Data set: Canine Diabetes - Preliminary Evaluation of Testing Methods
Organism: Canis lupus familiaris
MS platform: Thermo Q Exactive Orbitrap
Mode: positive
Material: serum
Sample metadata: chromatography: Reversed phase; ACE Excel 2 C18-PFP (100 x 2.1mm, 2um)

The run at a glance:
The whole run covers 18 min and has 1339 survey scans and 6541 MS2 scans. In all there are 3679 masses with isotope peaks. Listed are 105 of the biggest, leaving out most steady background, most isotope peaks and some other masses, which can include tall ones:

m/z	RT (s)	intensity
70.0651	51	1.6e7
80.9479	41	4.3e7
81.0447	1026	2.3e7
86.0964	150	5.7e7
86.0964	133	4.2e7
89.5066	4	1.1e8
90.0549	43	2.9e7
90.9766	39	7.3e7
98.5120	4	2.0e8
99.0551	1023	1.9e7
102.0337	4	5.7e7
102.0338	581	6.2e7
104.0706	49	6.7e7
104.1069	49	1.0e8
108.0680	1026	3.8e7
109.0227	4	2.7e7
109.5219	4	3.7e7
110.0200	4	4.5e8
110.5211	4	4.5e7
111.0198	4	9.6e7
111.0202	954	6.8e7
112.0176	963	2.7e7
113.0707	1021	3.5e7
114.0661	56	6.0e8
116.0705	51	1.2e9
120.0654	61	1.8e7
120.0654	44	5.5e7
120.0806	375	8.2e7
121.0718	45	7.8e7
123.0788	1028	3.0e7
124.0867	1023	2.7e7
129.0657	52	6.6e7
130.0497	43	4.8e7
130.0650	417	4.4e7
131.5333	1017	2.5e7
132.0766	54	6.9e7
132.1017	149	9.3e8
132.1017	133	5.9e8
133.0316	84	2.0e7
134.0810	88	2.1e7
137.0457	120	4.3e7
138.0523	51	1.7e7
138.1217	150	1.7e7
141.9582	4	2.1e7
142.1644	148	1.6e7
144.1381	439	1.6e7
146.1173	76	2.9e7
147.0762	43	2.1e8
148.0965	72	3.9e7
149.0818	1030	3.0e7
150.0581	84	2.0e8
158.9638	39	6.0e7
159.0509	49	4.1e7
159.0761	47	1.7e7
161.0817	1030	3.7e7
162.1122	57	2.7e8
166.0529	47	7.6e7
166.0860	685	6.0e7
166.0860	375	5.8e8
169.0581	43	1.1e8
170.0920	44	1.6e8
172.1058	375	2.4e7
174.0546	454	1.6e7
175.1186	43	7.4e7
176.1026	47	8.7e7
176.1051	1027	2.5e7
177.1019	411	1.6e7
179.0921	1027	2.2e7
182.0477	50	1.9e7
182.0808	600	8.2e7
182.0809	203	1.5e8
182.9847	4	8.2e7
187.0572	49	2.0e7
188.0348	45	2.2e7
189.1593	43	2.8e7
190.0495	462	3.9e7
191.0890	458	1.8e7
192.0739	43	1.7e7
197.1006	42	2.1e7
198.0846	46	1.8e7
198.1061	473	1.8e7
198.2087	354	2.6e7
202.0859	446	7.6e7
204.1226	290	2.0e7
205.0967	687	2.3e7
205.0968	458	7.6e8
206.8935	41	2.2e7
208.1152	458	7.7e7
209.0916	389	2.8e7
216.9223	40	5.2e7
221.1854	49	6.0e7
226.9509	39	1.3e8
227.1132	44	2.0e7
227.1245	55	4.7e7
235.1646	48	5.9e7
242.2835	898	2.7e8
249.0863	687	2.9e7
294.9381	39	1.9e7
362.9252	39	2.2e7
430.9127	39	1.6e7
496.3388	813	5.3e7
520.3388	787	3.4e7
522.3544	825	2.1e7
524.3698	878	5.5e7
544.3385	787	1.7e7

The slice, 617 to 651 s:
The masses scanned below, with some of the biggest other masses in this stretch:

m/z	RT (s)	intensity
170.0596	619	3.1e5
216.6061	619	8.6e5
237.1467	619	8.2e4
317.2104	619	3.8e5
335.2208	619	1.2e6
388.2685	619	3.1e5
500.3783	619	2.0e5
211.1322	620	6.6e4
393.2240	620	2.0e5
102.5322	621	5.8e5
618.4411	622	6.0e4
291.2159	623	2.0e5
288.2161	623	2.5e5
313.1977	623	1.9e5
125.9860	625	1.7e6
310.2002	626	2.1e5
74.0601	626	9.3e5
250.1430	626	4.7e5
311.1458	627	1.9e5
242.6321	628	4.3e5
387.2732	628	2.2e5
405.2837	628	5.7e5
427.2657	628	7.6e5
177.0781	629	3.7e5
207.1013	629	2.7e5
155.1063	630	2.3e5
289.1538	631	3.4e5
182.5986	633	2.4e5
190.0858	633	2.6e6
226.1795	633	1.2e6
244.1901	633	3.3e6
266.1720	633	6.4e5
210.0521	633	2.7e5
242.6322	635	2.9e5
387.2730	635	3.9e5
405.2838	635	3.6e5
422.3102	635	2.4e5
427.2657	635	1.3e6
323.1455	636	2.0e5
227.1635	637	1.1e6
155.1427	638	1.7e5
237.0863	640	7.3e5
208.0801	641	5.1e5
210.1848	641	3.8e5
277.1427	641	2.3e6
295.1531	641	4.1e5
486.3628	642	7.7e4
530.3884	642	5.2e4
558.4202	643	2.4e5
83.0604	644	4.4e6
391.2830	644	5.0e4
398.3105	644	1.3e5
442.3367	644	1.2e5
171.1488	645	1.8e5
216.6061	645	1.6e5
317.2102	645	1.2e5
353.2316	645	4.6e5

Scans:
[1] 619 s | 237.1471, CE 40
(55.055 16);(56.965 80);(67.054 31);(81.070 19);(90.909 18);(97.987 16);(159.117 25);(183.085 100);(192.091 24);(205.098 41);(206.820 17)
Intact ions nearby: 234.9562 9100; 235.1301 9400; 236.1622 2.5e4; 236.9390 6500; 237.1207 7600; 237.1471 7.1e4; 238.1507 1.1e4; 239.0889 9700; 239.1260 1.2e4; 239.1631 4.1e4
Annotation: Precursor loses C2H7N to 192.091.

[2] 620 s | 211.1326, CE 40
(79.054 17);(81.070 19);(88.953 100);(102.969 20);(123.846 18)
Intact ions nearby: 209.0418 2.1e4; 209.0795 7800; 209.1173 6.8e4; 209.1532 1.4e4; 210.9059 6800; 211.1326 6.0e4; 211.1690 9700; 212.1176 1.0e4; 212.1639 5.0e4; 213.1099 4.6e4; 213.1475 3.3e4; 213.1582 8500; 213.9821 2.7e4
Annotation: Ion formula probably C12H19O3+. This ion alone may not settle the call. Much of the strong signal is not assigned to this ion.

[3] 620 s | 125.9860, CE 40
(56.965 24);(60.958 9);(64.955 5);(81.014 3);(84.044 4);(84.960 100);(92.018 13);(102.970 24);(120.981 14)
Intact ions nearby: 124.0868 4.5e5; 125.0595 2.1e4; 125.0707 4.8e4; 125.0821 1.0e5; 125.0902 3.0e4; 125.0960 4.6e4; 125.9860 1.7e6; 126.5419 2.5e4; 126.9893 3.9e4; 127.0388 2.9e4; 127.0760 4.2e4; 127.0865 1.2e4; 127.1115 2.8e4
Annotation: Likely calcium adduct ion: CaC3H4NO2+.

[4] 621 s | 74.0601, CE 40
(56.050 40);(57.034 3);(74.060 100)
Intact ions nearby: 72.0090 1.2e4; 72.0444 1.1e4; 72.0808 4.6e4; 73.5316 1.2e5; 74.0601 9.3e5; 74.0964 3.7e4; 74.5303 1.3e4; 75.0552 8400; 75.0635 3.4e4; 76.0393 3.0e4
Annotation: [M+H]+ of C3H7NO; best candidate, uncertain: Aminoacetone, CC(=O)CN.
Candidates for C3H7NO [M+H]+, with the chance of each:
Aminoacetone, CC(=O)CN, p=0.52
not listed, p=0.48
Fragment ions:
m/z 74.060 C3H8NO+ precursor
m/z 57.034 C3H5O+ (loss of NH3)
m/z 56.050 C3H6N+ (loss of H2O)

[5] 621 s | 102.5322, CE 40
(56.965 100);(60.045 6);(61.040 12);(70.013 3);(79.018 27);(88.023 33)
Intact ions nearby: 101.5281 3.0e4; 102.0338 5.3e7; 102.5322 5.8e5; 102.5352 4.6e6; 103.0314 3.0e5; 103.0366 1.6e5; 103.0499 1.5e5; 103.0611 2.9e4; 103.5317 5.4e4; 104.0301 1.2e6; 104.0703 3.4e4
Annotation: No annotation. The spectrum may be mixed.

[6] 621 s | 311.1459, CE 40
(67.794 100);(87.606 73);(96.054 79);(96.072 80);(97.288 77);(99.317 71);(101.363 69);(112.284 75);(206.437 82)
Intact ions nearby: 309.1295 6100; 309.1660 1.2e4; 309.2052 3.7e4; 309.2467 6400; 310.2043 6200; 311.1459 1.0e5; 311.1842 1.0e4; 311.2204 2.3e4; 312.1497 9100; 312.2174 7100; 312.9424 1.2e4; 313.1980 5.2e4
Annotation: Ion formula probably C14H24NaO6+. A better scan would help confirm this. Much of the strong signal is not assigned to this ion.

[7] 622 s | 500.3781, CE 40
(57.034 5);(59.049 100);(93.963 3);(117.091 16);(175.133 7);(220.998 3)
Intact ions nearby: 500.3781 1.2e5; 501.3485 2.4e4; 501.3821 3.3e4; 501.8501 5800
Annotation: [M+NH4]+ of C24H50O9, probably PPG (8), CC(O)COC(C)COC(C)COC(C)COC(C)COC(C)COC(C)COC(C)CO. Likely class: Organooxygen compounds.
Candidates for C24H50O9 [M+NH4]+, with the chance of each:
PPG (8), CC(O)COC(C)COC(C)COC(C)COC(C)COC(C)COC(C)COC(C)CO, p=0.71
CC(O)COC(C)COC(C)COC(C)COCC(C)OCC(C)OCC(C)OCC(C)O, p=0.06
not listed, p=0.23
Fragment ions:
m/z 175.133 C9H19O3+
m/z 117.091 C6H13O2+
m/z 59.049 C3H7O+
m/z 57.034 C3H5O+

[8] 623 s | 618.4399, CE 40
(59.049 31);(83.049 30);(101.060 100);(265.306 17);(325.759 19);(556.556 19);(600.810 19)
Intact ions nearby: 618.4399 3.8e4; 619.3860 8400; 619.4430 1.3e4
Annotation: Tentative formulas, best first: C33H66NO5P2+, score 0.18.

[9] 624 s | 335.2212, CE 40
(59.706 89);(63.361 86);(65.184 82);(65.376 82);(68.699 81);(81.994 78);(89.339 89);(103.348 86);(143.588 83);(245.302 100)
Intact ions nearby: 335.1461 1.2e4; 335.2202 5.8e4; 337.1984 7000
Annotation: Ion formula probably C20H31O4+. This ion alone may not settle the call. Much of the strong signal is not assigned to this ion.

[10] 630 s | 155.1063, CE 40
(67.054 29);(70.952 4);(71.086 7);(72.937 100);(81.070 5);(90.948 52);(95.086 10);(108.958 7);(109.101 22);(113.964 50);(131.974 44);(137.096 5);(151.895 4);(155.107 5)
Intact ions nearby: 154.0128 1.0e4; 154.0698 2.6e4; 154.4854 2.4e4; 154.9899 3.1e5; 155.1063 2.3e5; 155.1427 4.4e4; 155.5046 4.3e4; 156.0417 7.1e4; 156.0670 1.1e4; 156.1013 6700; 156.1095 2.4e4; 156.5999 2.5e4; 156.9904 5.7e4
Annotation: Ion C9H15O2+, likely [M+H]+ of C9H14O2; structure open. Much of the strong signal is not assigned to this ion. The spectrum may be mixed.

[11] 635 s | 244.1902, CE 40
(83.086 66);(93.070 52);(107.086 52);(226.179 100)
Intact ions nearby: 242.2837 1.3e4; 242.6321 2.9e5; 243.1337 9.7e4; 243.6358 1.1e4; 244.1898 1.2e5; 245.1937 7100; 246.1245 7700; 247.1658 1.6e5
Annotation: Composition C13H26NO3+; not identified further.
Fragment ions:
m/z 107.086 C8H11+
m/z 93.070 C7H9+
m/z 83.086 C6H11+ (loss of C7H15NO3)

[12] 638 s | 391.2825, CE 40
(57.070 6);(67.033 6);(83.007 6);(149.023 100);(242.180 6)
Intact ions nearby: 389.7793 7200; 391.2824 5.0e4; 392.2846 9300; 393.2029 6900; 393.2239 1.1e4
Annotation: Ion formula probably C24H39O4+.
Fragment ions:
m/z 149.023 C8H5O3+
m/z 57.070 C4H9+

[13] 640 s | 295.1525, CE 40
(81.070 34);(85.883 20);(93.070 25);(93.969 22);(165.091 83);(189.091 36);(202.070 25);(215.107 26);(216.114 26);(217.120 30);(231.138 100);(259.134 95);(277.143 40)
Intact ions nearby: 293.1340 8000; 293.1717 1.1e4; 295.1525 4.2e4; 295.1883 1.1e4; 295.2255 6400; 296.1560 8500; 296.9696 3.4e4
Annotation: Ion C16H23O5+, likely [M+H]+ of C16H22O5; structure open.
Candidates for C16H22O5 [M+H]+, with the chance of each:
Tocopheronic acid, CC1=C(C)C(=O)C(CCC(C)(O)CCC(=O)O)=C(C)C1=O, p=0.48
not listed, p=0.52
Fragment ions:
m/z 277.143 C16H21O4+ (loss of H2O)
m/z 231.138 C15H19O2+ (loss of CH2O2 + H2O)
m/z 216.114 C14H16O2+•
m/z 215.107 C14H15O2+
m/z 189.091 C12H13O2+ (loss of C4H10O3)
m/z 165.091 C10H13O2+ (loss of C6H10O3)
m/z 93.070 C7H9+
m/z 81.070 C6H9+

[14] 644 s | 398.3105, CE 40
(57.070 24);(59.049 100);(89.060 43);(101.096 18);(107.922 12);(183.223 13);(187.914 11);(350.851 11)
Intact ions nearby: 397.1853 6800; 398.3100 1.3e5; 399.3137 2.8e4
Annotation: No confident match or formula.

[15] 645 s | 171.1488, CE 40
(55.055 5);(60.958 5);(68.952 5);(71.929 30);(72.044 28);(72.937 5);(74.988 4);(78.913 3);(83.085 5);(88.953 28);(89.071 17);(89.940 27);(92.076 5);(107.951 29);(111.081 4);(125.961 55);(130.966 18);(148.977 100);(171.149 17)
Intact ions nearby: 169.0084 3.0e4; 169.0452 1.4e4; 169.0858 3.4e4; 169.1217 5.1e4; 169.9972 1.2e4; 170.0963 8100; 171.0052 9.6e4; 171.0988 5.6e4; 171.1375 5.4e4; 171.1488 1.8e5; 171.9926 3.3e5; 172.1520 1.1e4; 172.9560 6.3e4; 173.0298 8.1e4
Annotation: Ion formula probably C9H19N2O+. Much of the strong signal is not assigned to this ion. The spectrum may be mixed.

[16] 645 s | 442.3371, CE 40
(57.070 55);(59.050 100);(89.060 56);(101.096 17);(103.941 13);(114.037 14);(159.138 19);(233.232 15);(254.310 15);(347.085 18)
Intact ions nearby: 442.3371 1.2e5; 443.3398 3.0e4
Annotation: Not annotated.

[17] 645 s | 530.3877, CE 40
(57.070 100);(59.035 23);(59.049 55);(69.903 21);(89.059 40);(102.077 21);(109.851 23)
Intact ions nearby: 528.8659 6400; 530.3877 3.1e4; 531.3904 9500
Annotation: No annotation.

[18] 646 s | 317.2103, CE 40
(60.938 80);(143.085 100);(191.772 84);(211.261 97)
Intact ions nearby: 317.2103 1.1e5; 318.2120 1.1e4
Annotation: Ion formula probably C20H29O3+. Much of the strong signal is not assigned to this ion.

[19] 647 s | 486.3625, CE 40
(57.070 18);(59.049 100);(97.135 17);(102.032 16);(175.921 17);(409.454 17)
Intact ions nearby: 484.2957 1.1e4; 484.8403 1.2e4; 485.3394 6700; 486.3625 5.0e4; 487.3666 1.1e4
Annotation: Unknown.

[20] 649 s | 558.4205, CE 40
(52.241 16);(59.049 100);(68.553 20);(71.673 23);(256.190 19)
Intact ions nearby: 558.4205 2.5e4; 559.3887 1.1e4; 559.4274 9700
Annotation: PPG (9), CC(O)COC(C)COC(C)COC(C)COC(C)COC(C)COC(C)COC(C)COC(C)CO; C27H56O10, [M+NH4]+. No standard was run. Likely class: Organooxygen compounds. A better scan would help confirm this.
Candidates for C27H56O10 [M+NH4]+, with the chance of each:
PPG (9), CC(O)COC(C)COC(C)COC(C)COC(C)COC(C)COC(C)COC(C)COC(C)CO, p=0.91
not listed, p=0.09
Fragment ions:
m/z 256.190 C14H26NO3+
m/z 59.049 C3H7O+

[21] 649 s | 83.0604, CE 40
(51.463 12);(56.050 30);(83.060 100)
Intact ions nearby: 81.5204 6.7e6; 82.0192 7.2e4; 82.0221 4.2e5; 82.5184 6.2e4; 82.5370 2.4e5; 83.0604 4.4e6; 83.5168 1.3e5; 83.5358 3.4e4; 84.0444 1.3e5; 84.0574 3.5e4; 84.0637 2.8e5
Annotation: Ion C4H7N2+, likely [M+H]+ of C4H6N2; structure open. A better scan would help confirm this.
Candidates for C4H6N2 [M+H]+, with the chance of each:
Fomepizole, Cc1cn[nH]c1, p=0.34
4-methylimidazole, Cc1cnc[nH]1, p=0.06
not listed, p=0.60
Fragment ions:
m/z 83.060 C4H7N2+ precursor
m/z 56.050 C3H6N+ (loss of HCN)

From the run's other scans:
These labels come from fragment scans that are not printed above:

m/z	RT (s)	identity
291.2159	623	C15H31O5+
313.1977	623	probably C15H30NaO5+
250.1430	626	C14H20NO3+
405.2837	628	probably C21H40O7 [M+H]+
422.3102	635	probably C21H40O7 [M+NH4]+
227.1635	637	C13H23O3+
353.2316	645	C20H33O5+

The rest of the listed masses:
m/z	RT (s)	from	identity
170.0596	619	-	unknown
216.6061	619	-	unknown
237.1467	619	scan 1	unknown
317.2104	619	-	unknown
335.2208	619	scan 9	tentatively C20H31O4+ (the spectrum may be mixed)
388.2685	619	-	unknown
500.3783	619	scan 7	likely PPG (8), C24H50O9 [M+NH4]+, usually a lab contaminant
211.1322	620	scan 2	tentatively C12H19O3+ (the spectrum may be mixed)
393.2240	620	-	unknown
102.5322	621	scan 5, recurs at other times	unknown (perhaps background, or a peak's tail)
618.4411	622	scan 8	unknown
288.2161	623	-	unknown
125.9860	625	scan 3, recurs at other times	probably a calcium adduct ion (perhaps background, or a peak's tail)
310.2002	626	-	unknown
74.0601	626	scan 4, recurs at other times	tentatively Aminoacetone, C3H7NO [M+H]+ (perhaps background, or a peak's tail)
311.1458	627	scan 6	tentatively C14H24NaO6+ (the spectrum may be mixed)
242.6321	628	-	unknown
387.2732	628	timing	probably [M+H-H2O]+ of the molecule that gives 405.2837 (C21H40O7)
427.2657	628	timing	probably [M+Na]+ of the molecule that gives 405.2837 (C21H40O7)
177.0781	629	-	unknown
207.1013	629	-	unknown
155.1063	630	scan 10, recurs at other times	probably C9H14O2 [M+H]+ (the spectrum may be mixed) (perhaps background, or a peak's tail)
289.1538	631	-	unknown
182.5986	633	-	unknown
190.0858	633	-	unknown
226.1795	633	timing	probably [M+H-H2O]+ of the molecule that gives 244.1901 (C13H25NO3)
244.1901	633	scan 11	C13H26NO3+, which with 266.1720 and 226.1795 fits [M+H]+ of C13H25NO3
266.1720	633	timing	probably [M+Na]+ of the molecule that gives 244.1901 (C13H25NO3)
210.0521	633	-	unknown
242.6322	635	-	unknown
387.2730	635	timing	probably [M+H-H2O]+ of the molecule that gives 422.3102 (C21H40O7)
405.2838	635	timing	probably [M+H]+ of the molecule that gives 422.3102 (C21H40O7)
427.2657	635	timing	probably [M+Na]+ of the molecule that gives 422.3102 (C21H40O7)
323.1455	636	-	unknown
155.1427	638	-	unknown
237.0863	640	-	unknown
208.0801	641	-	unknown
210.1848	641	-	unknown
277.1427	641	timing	probably [M+H-H2O]+ of the molecule that gives 295.1531 (C16H22O5)
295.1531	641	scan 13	probably C16H22O5 [M+H]+
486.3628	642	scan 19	unknown
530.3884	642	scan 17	unknown
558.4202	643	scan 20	likely PPG (9), C27H56O10 [M+NH4]+, usually a lab contaminant
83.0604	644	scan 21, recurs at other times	probably C4H6N2 [M+H]+ (perhaps background, or a peak's tail)
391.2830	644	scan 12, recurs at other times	tentatively C24H39O4+ (perhaps background, or a peak's tail)
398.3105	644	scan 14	unknown
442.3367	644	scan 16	unknown
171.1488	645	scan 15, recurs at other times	tentatively C9H19N2O+ (the spectrum may be mixed) (perhaps background, or a peak's tail)
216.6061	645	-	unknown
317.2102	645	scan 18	tentatively C20H29O3+ (the spectrum may be mixed)

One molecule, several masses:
- At 628 s, 3 masses probably come from one molecule, C21H40O7: 405.2837 [M+H]+, 427.2657 [M+Na]+ and 387.2732 [M+H-H2O]+.
- At 633 s, 3 masses probably come from one molecule, C13H25NO3: 244.1901 [M+H]+, 266.1720 [M+Na]+ and 226.1795 [M+H-H2O]+.
- At 635 s, 4 masses probably come from one molecule, C21H40O7: 422.3102 [M+NH4]+, 405.2838 [M+H]+, 427.2657 [M+Na]+ and 387.2730 [M+H-H2O]+.
- At 641 s, 2 masses probably come from one molecule, C16H22O5: 295.1531 [M+H]+ and 277.1427 [M+H-H2O]+.